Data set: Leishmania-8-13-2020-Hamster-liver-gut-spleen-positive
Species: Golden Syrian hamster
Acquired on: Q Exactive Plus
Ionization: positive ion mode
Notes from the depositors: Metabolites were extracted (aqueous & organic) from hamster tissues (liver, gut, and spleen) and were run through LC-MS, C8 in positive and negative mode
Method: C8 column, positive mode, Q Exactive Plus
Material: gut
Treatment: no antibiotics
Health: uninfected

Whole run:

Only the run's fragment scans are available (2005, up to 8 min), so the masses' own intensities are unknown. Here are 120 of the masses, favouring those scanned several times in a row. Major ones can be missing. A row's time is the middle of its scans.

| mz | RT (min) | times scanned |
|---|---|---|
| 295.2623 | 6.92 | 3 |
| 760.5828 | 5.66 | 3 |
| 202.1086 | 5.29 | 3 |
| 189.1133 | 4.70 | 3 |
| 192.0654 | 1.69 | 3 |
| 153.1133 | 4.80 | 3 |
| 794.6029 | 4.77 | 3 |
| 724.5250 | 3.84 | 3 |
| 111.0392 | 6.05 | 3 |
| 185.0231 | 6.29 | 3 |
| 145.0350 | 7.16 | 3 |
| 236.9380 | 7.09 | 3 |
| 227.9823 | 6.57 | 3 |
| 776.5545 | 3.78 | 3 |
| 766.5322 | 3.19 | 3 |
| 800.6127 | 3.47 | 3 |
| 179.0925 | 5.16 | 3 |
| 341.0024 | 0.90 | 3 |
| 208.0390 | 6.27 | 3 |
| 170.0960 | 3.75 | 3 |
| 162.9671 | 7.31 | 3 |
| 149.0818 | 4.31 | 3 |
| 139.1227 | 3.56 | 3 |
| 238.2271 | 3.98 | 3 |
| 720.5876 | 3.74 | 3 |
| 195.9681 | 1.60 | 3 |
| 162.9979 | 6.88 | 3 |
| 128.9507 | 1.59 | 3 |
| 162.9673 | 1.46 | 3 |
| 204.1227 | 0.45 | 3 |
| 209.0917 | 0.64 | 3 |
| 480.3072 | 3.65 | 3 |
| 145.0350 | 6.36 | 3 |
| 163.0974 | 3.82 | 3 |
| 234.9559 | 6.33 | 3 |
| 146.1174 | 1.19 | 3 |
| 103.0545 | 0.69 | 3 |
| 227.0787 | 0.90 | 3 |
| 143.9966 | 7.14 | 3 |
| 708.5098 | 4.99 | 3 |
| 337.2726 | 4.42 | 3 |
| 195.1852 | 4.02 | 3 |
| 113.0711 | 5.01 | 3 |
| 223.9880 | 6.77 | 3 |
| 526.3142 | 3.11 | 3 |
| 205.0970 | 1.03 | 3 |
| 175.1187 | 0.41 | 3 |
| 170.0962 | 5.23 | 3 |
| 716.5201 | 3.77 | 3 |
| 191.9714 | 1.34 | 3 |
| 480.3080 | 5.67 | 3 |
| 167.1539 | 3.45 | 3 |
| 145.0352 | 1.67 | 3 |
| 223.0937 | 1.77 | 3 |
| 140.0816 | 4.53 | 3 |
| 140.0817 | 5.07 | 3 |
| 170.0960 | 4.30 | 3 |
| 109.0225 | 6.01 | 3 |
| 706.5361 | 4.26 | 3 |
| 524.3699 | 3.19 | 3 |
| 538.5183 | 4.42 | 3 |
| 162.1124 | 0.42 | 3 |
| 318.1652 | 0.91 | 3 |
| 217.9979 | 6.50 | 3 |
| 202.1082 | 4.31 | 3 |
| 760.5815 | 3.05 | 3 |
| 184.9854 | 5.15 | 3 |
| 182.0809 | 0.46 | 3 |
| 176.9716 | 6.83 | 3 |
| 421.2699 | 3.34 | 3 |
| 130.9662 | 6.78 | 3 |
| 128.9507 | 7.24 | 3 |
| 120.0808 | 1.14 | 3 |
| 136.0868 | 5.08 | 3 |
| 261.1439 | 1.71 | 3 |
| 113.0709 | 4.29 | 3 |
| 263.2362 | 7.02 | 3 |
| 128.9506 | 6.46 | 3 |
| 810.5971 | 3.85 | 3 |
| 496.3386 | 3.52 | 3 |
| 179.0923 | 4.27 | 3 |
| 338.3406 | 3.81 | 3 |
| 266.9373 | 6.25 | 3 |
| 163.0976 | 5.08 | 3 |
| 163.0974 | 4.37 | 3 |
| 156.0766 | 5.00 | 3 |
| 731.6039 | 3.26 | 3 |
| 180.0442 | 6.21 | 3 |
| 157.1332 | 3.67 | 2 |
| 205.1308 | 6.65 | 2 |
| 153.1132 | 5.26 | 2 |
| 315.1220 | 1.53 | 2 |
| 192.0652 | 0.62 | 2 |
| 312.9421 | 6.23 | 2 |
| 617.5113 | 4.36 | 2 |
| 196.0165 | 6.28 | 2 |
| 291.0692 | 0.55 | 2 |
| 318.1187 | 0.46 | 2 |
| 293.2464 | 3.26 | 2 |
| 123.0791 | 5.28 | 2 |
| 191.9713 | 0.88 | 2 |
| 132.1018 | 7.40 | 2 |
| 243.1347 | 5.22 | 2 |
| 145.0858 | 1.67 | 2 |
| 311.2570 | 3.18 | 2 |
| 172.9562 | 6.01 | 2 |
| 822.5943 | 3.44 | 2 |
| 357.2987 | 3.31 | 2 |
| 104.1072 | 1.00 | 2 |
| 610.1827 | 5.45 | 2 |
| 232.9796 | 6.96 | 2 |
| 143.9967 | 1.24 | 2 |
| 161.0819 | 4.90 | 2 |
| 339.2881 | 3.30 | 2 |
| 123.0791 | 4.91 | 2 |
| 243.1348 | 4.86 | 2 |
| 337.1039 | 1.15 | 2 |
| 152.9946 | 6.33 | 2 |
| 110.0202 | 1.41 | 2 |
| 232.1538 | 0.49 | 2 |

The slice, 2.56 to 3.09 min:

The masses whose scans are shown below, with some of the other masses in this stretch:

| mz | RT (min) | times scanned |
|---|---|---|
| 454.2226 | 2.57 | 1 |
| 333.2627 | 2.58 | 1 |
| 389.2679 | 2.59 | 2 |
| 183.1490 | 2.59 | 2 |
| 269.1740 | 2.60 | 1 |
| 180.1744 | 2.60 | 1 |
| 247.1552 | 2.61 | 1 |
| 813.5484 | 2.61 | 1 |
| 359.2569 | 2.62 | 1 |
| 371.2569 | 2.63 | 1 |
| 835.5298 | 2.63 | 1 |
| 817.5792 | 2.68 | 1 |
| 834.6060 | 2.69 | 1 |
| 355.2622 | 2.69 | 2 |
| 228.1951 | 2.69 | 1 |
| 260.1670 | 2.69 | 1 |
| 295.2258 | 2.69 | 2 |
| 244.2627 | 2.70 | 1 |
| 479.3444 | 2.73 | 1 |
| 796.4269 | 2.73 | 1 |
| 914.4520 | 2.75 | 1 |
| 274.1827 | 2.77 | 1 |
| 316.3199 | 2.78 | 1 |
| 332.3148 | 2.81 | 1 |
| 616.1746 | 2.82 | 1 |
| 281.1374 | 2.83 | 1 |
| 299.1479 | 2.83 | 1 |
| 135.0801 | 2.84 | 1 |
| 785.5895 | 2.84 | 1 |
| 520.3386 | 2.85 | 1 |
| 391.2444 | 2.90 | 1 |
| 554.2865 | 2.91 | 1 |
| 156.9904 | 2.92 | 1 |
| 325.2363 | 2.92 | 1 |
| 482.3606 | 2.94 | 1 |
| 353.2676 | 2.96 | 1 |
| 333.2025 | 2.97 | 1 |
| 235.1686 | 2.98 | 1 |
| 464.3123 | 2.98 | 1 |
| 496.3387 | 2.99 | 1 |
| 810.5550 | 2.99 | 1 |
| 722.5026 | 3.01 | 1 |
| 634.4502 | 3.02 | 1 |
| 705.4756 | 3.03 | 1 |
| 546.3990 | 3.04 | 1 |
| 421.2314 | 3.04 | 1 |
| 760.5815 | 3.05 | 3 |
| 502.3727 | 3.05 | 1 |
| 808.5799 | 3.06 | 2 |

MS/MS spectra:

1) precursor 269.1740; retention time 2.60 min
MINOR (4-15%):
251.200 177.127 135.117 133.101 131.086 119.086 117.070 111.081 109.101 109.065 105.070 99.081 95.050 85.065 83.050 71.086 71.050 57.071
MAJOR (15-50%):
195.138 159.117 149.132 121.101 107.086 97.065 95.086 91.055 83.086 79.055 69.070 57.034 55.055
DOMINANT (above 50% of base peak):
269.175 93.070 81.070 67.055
Ion formula C15H25O4+; adduct and structure open.
Fragment ions:
m/z 55.055 C4H7+
m/z 57.034 C3H5O+
m/z 57.071 C4H9+
m/z 67.055 C5H7+
m/z 69.070 C5H9+
m/z 71.050 C4H7O+
m/z 71.086 C5H11+
m/z 79.055 C6H7+
m/z 81.070 C6H9+
m/z 83.050 C5H7O+
m/z 83.086 C6H11+
m/z 85.065 C5H9O+
m/z 91.055 C7H7+
m/z 93.070 C7H9+
m/z 95.050 C6H7O+
m/z 95.086 C7H11+
m/z 97.065 C6H9O+
m/z 99.081 C6H11O+
m/z 105.070 C8H9+
m/z 107.086 C8H11+
m/z 109.065 C7H9O+
m/z 109.101 C8H13+
m/z 111.081 C7H11O+
m/z 117.070 C9H9+
m/z 119.086 C9H11+
m/z 121.101 C9H13+
m/z 131.086 C10H11+
m/z 133.101 C10H13+
m/z 135.117 C10H15+
m/z 149.132 C11H17+
m/z 159.117 C12H15+
m/z 177.127 C12H17O+
m/z 195.138 C12H19O2+
m/z 269.175 precursor

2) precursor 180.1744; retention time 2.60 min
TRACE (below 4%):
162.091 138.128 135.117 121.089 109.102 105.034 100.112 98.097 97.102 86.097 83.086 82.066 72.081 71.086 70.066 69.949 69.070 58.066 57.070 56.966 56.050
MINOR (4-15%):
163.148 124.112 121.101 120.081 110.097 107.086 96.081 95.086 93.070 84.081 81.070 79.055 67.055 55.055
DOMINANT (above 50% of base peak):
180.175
Ion formula C12H22N+; adduct and structure open. May be an in-source fragment.
Fragment ions:
m/z 55.055 C4H7+
m/z 56.050 C3H6N+
m/z 57.070 C4H9+
m/z 58.066 C3H8N+
m/z 67.055 C5H7+
m/z 69.070 C5H9+
m/z 70.066 C4H8N+
m/z 71.086 C5H11+
m/z 72.081 C4H10N+
m/z 79.055 C6H7+
m/z 81.070 C6H9+
m/z 82.066 C5H8N+
m/z 83.086 C6H11+
m/z 84.081 C5H10N+
m/z 86.097 C5H12N+
m/z 93.070 C7H9+
m/z 95.086 C7H11+
m/z 96.081 C6H10N+
m/z 97.102 C7H13+
m/z 98.097 C6H12N+
m/z 100.112 C6H14N+
m/z 107.086 C8H11+
m/z 109.102 C8H13+
m/z 110.097 C7H12N+
m/z 121.101 C9H13+
m/z 124.112 C8H14N+
m/z 135.117 C10H15+
m/z 138.128 C9H16N+
m/z 163.148 C12H19+
m/z 180.175 precursor

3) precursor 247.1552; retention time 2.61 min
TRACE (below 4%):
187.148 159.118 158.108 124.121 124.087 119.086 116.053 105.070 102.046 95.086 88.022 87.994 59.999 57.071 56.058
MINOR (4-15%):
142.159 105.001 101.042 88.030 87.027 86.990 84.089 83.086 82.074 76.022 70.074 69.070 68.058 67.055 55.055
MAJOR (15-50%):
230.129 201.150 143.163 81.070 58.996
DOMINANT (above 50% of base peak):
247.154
Likely formula C12H23NO2S ([M+H]+, ion C12H24NO2S+). The selected precursor is its M+1 isotope peak.

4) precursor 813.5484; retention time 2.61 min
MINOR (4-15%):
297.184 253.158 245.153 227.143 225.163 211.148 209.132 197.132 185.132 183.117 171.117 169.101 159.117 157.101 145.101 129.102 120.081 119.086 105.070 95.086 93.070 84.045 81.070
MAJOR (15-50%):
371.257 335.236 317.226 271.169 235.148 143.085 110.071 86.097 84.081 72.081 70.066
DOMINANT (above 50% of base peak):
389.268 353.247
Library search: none. Formula: undetermined. Low-mass fragments fit 171.117 C13H15+, 169.101 C13H13+, 159.117 C12H15+, 157.101 C12H13+, 145.101 C11H13+, 143.085 C11H11+, 120.081 C8H10N+, 119.086 C9H11+, 110.071 C5H8N3+, 105.070 C8H9+, 95.086 C7H11+, 93.070 C7H9+, 86.097 C5H12N+, 84.081 C5H10N+, 84.045 C4H6NO+, 81.070 C6H9+, 72.081 C4H10N+, 70.066 C4H8N+.

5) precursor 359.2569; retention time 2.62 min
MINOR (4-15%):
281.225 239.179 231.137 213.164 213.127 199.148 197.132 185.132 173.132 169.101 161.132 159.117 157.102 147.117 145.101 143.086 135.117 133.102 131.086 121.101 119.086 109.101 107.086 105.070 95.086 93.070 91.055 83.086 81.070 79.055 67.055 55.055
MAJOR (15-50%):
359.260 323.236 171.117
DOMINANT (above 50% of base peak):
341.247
Ion formula C23H35O3+; adduct and structure open.
Fragment ions:
m/z 55.055 C4H7+
m/z 67.055 C5H7+
m/z 79.055 C6H7+
m/z 81.070 C6H9+
m/z 83.086 C6H11+
m/z 91.055 C7H7+
m/z 93.070 C7H9+
m/z 95.086 C7H11+
m/z 105.070 C8H9+
m/z 107.086 C8H11+
m/z 109.101 C8H13+
m/z 119.086 C9H11+
m/z 121.101 C9H13+
m/z 131.086 C10H11+
m/z 133.102 C10H13+
m/z 135.117 C10H15+
m/z 143.086 C11H11+
m/z 145.101 C11H13+
m/z 147.117 C11H15+
m/z 157.102 C12H13+
m/z 159.117 C12H15+
m/z 161.132 C12H17+
m/z 169.101 C13H13+
m/z 171.117 C13H15+
m/z 173.132 C13H17+
m/z 197.132 C15H17+
m/z 199.148 C15H19+
m/z 213.127 C15H17O+
m/z 213.164 C16H21+
m/z 239.179 C18H23+
m/z 341.247 C23H33O2+
m/z 359.260 precursor

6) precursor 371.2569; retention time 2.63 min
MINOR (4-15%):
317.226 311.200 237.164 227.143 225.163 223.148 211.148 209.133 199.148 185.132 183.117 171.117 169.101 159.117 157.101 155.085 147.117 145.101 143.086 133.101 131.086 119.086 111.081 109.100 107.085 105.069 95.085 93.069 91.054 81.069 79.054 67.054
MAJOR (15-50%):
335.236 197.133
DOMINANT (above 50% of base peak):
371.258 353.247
Ion formula C24H35O3+; adduct and structure open.
Fragment ions:
m/z 67.054 C5H7+
m/z 79.054 C6H7+
m/z 81.069 C6H9+
m/z 91.054 C7H7+
m/z 111.081 C7H11O+
m/z 119.086 C9H11+
m/z 131.086 C10H11+
m/z 133.101 C10H13+
m/z 143.086 C11H11+
m/z 145.101 C11H13+
m/z 147.117 C11H15+
m/z 155.085 C12H11+
m/z 157.101 C12H13+
m/z 159.117 C12H15+
m/z 169.101 C13H13+
m/z 171.117 C13H15+
m/z 183.117 C14H15+
m/z 185.132 C14H17+
m/z 197.133 C15H17+
m/z 199.148 C15H19+
m/z 209.133 C16H17+
m/z 211.148 C16H19+
m/z 223.148 C17H19+
m/z 225.163 C17H21+
m/z 227.143 C16H19O+
m/z 237.164 C18H21+
m/z 311.200 C21H27O2+
m/z 317.226 C24H29+
m/z 335.236 C24H31O+
m/z 353.247 C24H33O2+
m/z 371.258 precursor

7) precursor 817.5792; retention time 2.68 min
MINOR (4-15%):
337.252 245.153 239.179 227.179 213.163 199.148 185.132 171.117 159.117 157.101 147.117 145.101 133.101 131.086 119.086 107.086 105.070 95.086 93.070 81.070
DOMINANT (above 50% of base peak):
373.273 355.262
Ion formula C48H81O10+; adduct and structure open. Class: Steroids and steroid derivatives.
Fragment ions:
m/z 81.070 C6H9+
m/z 93.070 C7H9+
m/z 95.086 C7H11+
m/z 105.070 C8H9+
m/z 107.086 C8H11+
m/z 119.086 C9H11+
m/z 131.086 C10H11+
m/z 133.101 C10H13+
m/z 145.101 C11H13+
m/z 147.117 C11H15+
m/z 157.101 C12H13+
m/z 159.117 C12H15+
m/z 171.117 C13H15+
m/z 185.132 C14H17+
m/z 199.148 C15H19+
m/z 213.163 C16H21+
m/z 239.179 C18H23+
m/z 245.153 C16H21O2+
m/z 337.252 C24H33O+
m/z 355.262 C24H35O2+
m/z 373.273 C24H37O3+

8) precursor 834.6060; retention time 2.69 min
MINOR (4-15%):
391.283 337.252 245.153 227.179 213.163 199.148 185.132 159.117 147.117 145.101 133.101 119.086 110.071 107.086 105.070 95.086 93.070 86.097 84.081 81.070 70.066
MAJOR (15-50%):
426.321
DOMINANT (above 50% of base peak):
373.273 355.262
Ion formula C48H84NO10+; adduct and structure open.
Fragment ions:
m/z 81.070 C6H9+
m/z 93.070 C7H9+
m/z 95.086 C7H11+
m/z 105.070 C8H9+
m/z 107.086 C8H11+
m/z 119.086 C9H11+
m/z 133.101 C10H13+
m/z 145.101 C11H13+
m/z 147.117 C11H15+
m/z 159.117 C12H15+
m/z 185.132 C14H17+
m/z 199.148 C15H19+
m/z 213.163 C16H21+
m/z 245.153 C16H21O2+
m/z 337.252 C24H33O+
m/z 355.262 C24H35O2+
m/z 373.273 C24H37O3+
m/z 426.321 C24H44NO5+

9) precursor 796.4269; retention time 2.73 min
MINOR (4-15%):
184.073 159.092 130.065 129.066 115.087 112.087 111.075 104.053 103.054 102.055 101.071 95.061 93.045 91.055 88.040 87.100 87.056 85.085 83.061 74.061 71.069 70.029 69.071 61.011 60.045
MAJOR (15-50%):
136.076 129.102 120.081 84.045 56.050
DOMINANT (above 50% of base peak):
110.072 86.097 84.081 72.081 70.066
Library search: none. Formula: undetermined. Low-mass fragments fit 159.092 C10H11N2+, 130.065 C9H8N+, 129.066 C5H9N2O2+, 120.081 C8H10N+, 115.087 C5H11N2O+, 110.072 C5H8N3+, 103.054 C8H7+, 102.055 C4H8NO2+, 101.071 C4H9N2O+, 93.045 C5H5N2+, 91.055 C7H7+, 87.056 C3H7N2O+, 86.097 C5H12N+, 84.081 C5H10N+, 84.045 C4H6NO+, 83.061 C4H7N2+, 74.061 C3H8NO+, 72.081 C4H10N+, 70.066 C4H8N+, 70.029 C3H4NO+, 69.071 C5H9+, 60.045 C2H6NO+, 56.050 C3H6N+.

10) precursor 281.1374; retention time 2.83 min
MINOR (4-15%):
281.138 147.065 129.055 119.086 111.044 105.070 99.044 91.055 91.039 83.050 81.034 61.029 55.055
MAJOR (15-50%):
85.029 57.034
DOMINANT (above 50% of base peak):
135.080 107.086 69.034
Ion formula C15H21O5+; adduct and structure open.
Chance of each structure for C15H22O6 [M+H-H2O]+:
Cc1ccc(C2OC(CO)C(O)C(C(O)CO)O2)cc1C (0.27)
Cc1ccc(C2OCC(O)C(C(O)C(O)CO)O2)cc1C (0.09)
Cc1ccc(C2OCC(O)C(C(O)C(O)CO)O2)c(C)c1 (0.07)
something else (0.57)
Fragment ions:
m/z 55.055 C4H7+
m/z 57.034 C3H5O+
m/z 61.029 C2H5O2+
m/z 69.034 C4H5O+
m/z 81.034 C5H5O+
m/z 83.050 C5H7O+
m/z 85.029 C4H5O2+
m/z 91.039 C3H7O3+
m/z 91.055 C7H7+
m/z 99.044 C5H7O2+
m/z 105.070 C8H9+
m/z 107.086 C8H11+
m/z 111.044 C6H7O2+
m/z 119.086 C9H11+
m/z 129.055 C6H9O3+
m/z 135.080 C9H11O+
m/z 147.065 C6H11O4+
m/z 281.138 precursor

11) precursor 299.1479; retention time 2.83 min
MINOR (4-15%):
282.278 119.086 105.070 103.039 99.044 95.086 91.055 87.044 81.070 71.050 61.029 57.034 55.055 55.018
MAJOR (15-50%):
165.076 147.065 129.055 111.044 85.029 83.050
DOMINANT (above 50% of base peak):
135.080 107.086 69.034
Likely formula C15H22O6 ([M+H]+, ion C15H23O6+).
Chance of each structure for C15H22O6 [M+H]+:
Cc1ccc(C2OCC(O)C(C(O)C(O)CO)O2)cc1C (0.14)
Cc1ccc(C2OC(CO)C(O)C(C(O)CO)O2)cc1C (0.11)
Cc1ccc(C2OCC(O)C(C(O)C(O)CO)O2)c(C)c1 (0.05)
something else (0.70)
Fragment ions:
m/z 55.018 C3H3O+
m/z 55.055 C4H7+
m/z 57.034 C3H5O+
m/z 61.029 C2H5O2+
m/z 69.034 C4H5O+
m/z 71.050 C4H7O+
m/z 81.070 C6H9+
m/z 83.050 C5H7O+
m/z 85.029 C4H5O2+
m/z 87.044 C4H7O2+
m/z 91.055 C7H7+
m/z 95.086 C7H11+
m/z 99.044 C5H7O2+
m/z 103.039 C4H7O3+
m/z 105.070 C8H9+
m/z 107.086 C8H11+
m/z 111.044 C6H7O2+
m/z 119.086 C9H11+
m/z 129.055 C6H9O3+
m/z 135.080 C9H11O+
m/z 147.065 C6H11O4+
m/z 165.076 C6H13O5+

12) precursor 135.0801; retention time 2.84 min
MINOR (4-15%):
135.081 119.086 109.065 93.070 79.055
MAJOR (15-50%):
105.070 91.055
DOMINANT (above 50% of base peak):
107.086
Ion formula C9H11O+; adduct and structure open. May be an in-source fragment.
Fragment ions:
m/z 79.055 C6H7+
m/z 91.055 C7H7+
m/z 93.070 C7H9+
m/z 105.070 C8H9+
m/z 107.086 C8H11+
m/z 109.065 C7H9O+
m/z 135.081 precursor

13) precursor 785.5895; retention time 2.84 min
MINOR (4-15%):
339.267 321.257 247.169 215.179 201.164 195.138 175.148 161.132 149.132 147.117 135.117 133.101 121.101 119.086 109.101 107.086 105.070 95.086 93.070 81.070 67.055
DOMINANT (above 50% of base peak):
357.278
Ion formula C48H81O8+; adduct and structure open. Class: Steroids and steroid derivatives.
Fragment ions:
m/z 67.055 C5H7+
m/z 81.070 C6H9+
m/z 93.070 C7H9+
m/z 95.086 C7H11+
m/z 105.070 C8H9+
m/z 107.086 C8H11+
m/z 109.101 C8H13+
m/z 119.086 C9H11+
m/z 121.101 C9H13+
m/z 133.101 C10H13+
m/z 135.117 C10H15+
m/z 147.117 C11H15+
m/z 149.132 C11H17+
m/z 161.132 C12H17+
m/z 175.148 C13H19+
m/z 195.138 C12H19O2+
m/z 201.164 C15H21+
m/z 215.179 C16H23+
m/z 247.169 C16H23O2+
m/z 321.257 C24H33+
m/z 339.267 C24H35O+
m/z 357.278 C24H37O2+

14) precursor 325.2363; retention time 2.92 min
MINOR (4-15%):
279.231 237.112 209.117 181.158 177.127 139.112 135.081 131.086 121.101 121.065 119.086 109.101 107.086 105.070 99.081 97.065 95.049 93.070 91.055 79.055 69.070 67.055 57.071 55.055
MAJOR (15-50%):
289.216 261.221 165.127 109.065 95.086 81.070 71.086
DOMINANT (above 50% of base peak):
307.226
Likely formula C19H32O4 ([M+H]+, ion C19H33O4+).
Fragment ions:
m/z 55.055 C4H7+
m/z 57.071 C4H9+
m/z 67.055 C5H7+
m/z 69.070 C5H9+
m/z 71.086 C5H11+
m/z 79.055 C6H7+
m/z 81.070 C6H9+
m/z 91.055 C7H7+
m/z 93.070 C7H9+
m/z 95.049 C6H7O+
m/z 95.086 C7H11+
m/z 97.065 C6H9O+
m/z 99.081 C6H11O+
m/z 105.070 C8H9+
m/z 107.086 C8H11+
m/z 109.065 C7H9O+
m/z 109.101 C8H13+
m/z 119.086 C9H11+
m/z 121.065 C8H9O+
m/z 121.101 C9H13+
m/z 131.086 C10H11+
m/z 135.081 C9H11O+
m/z 139.112 C9H15O+
m/z 165.127 C11H17O+
m/z 177.127 C12H17O+
m/z 181.158 C12H21O+
m/z 209.117 C12H17O3+
m/z 261.221 C18H29O+
m/z 279.231 C18H31O2+
m/z 289.216 C19H29O2+
m/z 307.226 C19H31O3+

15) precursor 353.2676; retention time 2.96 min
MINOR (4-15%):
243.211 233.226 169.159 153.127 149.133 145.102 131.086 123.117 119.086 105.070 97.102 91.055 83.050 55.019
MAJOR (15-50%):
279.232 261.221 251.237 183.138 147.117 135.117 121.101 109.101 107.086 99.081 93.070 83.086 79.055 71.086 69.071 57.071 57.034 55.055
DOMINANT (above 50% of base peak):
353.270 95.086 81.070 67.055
Ion formula C21H37O4+; adduct and structure open.
Fragment ions:
m/z 55.019 C3H3O+
m/z 55.055 C4H7+
m/z 57.034 C3H5O+
m/z 57.071 C4H9+
m/z 67.055 C5H7+
m/z 69.071 C5H9+
m/z 71.086 C5H11+
m/z 79.055 C6H7+
m/z 81.070 C6H9+
m/z 83.050 C5H7O+
m/z 83.086 C6H11+
m/z 91.055 C7H7+
m/z 93.070 C7H9+
m/z 95.086 C7H11+
m/z 97.102 C7H13+
m/z 99.081 C6H11O+
m/z 105.070 C8H9+
m/z 107.086 C8H11+
m/z 109.101 C8H13+
m/z 119.086 C9H11+
m/z 121.101 C9H13+
m/z 123.117 C9H15+
m/z 131.086 C10H11+
m/z 135.117 C10H15+
m/z 145.102 C11H13+
m/z 147.117 C11H15+
m/z 149.133 C11H17+
m/z 153.127 C10H17O+
m/z 169.159 C11H21O+
m/z 183.138 C11H19O2+
m/z 233.226 C17H29+
m/z 243.211 C18H27+
m/z 251.237 C17H31O+
m/z 261.221 C18H29O+
m/z 279.232 C18H31O2+
m/z 353.270 precursor

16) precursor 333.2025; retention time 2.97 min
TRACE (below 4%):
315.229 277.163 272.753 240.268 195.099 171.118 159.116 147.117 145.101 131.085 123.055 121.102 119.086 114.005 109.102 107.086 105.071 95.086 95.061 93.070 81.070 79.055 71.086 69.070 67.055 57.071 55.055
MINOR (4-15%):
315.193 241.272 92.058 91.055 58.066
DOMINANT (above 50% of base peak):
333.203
Ion formula C18H30NaO4+; adduct and structure open. Another ion of the same compound would help confirm this.
Fragment ions:
m/z 55.055 C4H7+
m/z 57.071 C4H9+
m/z 67.055 C5H7+
m/z 69.070 C5H9+
m/z 71.086 C5H11+
m/z 79.055 C6H7+
m/z 81.070 C6H9+
m/z 91.055 C7H7+
m/z 93.070 C7H9+
m/z 95.086 C7H11+
m/z 105.071 C8H9+
m/z 107.086 C8H11+
m/z 109.102 C8H13+
m/z 119.086 C9H11+
m/z 121.102 C9H13+
m/z 131.085 C10H11+
m/z 145.101 C11H13+
m/z 147.117 C11H15+
m/z 159.116 C12H15+
m/z 171.118 C13H15+
m/z 195.099 C9H16NaO3+
m/z 315.193 C18H28NaO3+
m/z 333.203 precursor

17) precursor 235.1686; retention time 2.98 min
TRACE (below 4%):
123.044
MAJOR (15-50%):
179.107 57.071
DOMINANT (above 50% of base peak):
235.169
Ion formula C15H23O2+; adduct and structure open.
Fragment ions:
m/z 57.071 C4H9+
m/z 123.044 C7H7O2+
m/z 179.107 C11H15O2+
m/z 235.169 precursor

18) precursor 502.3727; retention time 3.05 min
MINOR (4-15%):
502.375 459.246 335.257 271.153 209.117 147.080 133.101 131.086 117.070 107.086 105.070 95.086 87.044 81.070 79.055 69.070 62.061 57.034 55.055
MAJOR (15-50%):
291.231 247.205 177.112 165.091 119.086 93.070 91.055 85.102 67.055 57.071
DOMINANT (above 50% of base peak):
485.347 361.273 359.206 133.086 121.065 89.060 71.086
Ion formula C27H52NO7+; adduct and structure open.
Fragment ions:
m/z 55.055 C4H7+
m/z 57.034 C3H5O+
m/z 57.071 C4H9+
m/z 67.055 C5H7+
m/z 69.070 C5H9+
m/z 71.086 C5H11+
m/z 79.055 C6H7+
m/z 81.070 C6H9+
m/z 85.102 C6H13+
m/z 87.044 C4H7O2+
m/z 91.055 C7H7+
m/z 93.070 C7H9+
m/z 95.086 C7H11+
m/z 105.070 C8H9+
m/z 107.086 C8H11+
m/z 117.070 C9H9+
m/z 119.086 C9H11+
m/z 121.065 C8H9O+
m/z 131.086 C10H11+
m/z 133.101 C10H13+
m/z 147.080 C10H11O+
m/z 165.091 C10H13O2+
m/z 209.117 C12H17O3+
m/z 247.205 C17H27O+
m/z 359.206 C18H31O7+
m/z 485.347 C27H49O7+
m/z 502.375 precursor

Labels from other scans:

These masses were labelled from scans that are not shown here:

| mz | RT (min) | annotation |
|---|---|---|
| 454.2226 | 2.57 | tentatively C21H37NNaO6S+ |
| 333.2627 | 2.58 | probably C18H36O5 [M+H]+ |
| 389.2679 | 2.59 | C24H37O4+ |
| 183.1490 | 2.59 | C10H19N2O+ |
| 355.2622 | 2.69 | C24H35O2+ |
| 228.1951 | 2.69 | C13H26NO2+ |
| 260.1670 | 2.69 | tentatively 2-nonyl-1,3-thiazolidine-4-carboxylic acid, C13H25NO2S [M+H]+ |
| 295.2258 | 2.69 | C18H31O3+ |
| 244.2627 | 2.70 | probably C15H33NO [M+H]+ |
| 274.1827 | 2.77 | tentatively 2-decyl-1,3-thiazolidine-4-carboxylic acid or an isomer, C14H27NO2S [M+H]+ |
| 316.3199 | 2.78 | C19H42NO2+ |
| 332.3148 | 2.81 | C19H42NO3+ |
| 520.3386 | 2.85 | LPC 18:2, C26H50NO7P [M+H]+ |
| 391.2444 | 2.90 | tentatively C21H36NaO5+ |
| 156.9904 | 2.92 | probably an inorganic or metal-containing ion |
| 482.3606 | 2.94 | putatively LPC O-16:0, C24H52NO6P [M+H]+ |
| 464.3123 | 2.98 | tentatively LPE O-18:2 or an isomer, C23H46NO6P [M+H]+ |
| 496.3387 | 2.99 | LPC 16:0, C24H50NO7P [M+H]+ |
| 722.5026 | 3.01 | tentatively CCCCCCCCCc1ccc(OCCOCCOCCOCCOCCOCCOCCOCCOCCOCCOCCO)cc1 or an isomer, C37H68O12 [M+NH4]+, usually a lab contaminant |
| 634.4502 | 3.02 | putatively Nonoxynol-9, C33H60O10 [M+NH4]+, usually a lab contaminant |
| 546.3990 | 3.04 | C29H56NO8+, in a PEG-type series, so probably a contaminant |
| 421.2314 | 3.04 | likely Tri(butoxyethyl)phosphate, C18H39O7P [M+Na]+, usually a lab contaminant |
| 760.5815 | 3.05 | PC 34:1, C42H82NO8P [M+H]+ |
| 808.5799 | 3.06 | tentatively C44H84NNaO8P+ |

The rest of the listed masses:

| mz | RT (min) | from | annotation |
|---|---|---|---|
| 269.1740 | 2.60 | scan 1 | C15H25O4+ |
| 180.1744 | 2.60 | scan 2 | C12H22N+ |
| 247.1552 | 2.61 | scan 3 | perhaps an isotope peak of C12H24NO2S+ |
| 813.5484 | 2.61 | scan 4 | unknown |
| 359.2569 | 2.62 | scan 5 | C23H35O3+ |
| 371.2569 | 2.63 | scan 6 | C24H35O3+ |
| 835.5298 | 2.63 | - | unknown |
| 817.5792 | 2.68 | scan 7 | C48H81O10+ |
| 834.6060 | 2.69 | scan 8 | C48H84NO10+ |
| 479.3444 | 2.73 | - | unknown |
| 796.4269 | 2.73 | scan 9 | unknown |
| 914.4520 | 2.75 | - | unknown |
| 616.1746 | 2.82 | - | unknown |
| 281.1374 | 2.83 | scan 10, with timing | probably [M+H-H2O]+ of the molecule that gives 299.1479 (C15H22O6) |
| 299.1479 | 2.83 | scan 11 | probably C15H22O6 [M+H]+ |
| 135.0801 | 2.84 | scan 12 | C9H11O+ |
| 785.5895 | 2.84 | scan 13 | C48H81O8+ |
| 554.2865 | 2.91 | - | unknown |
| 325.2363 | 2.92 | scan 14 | probably C19H32O4 [M+H]+ |
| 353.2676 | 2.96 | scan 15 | C21H37O4+ |
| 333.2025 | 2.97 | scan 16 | probably C18H30NaO4+ |
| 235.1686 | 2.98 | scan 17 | C15H23O2+ |
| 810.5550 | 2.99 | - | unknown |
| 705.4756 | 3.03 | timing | probably [M+H]+ of the molecule that gives 722.5026 (C37H68O12), usually a lab contaminant |
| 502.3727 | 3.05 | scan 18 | C27H52NO7+, in a PEG-type series, so probably a contaminant |

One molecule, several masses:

- At 2.83 min, 2 masses probably come from one molecule, C15H22O6: 299.1479 [M+H]+ and 281.1374 [M+H-H2O]+.
- At 3.01 min, 2 masses probably come from one molecule, tentatively CCCCCCCCCc1ccc(OCCOCCOCCOCCOCCOCCOCCOCCOCCOCCOCCO)cc1 or an isomer (C37H68O12), usually a lab contaminant: 722.5026 [M+NH4]+ and 705.4756 [M+H]+.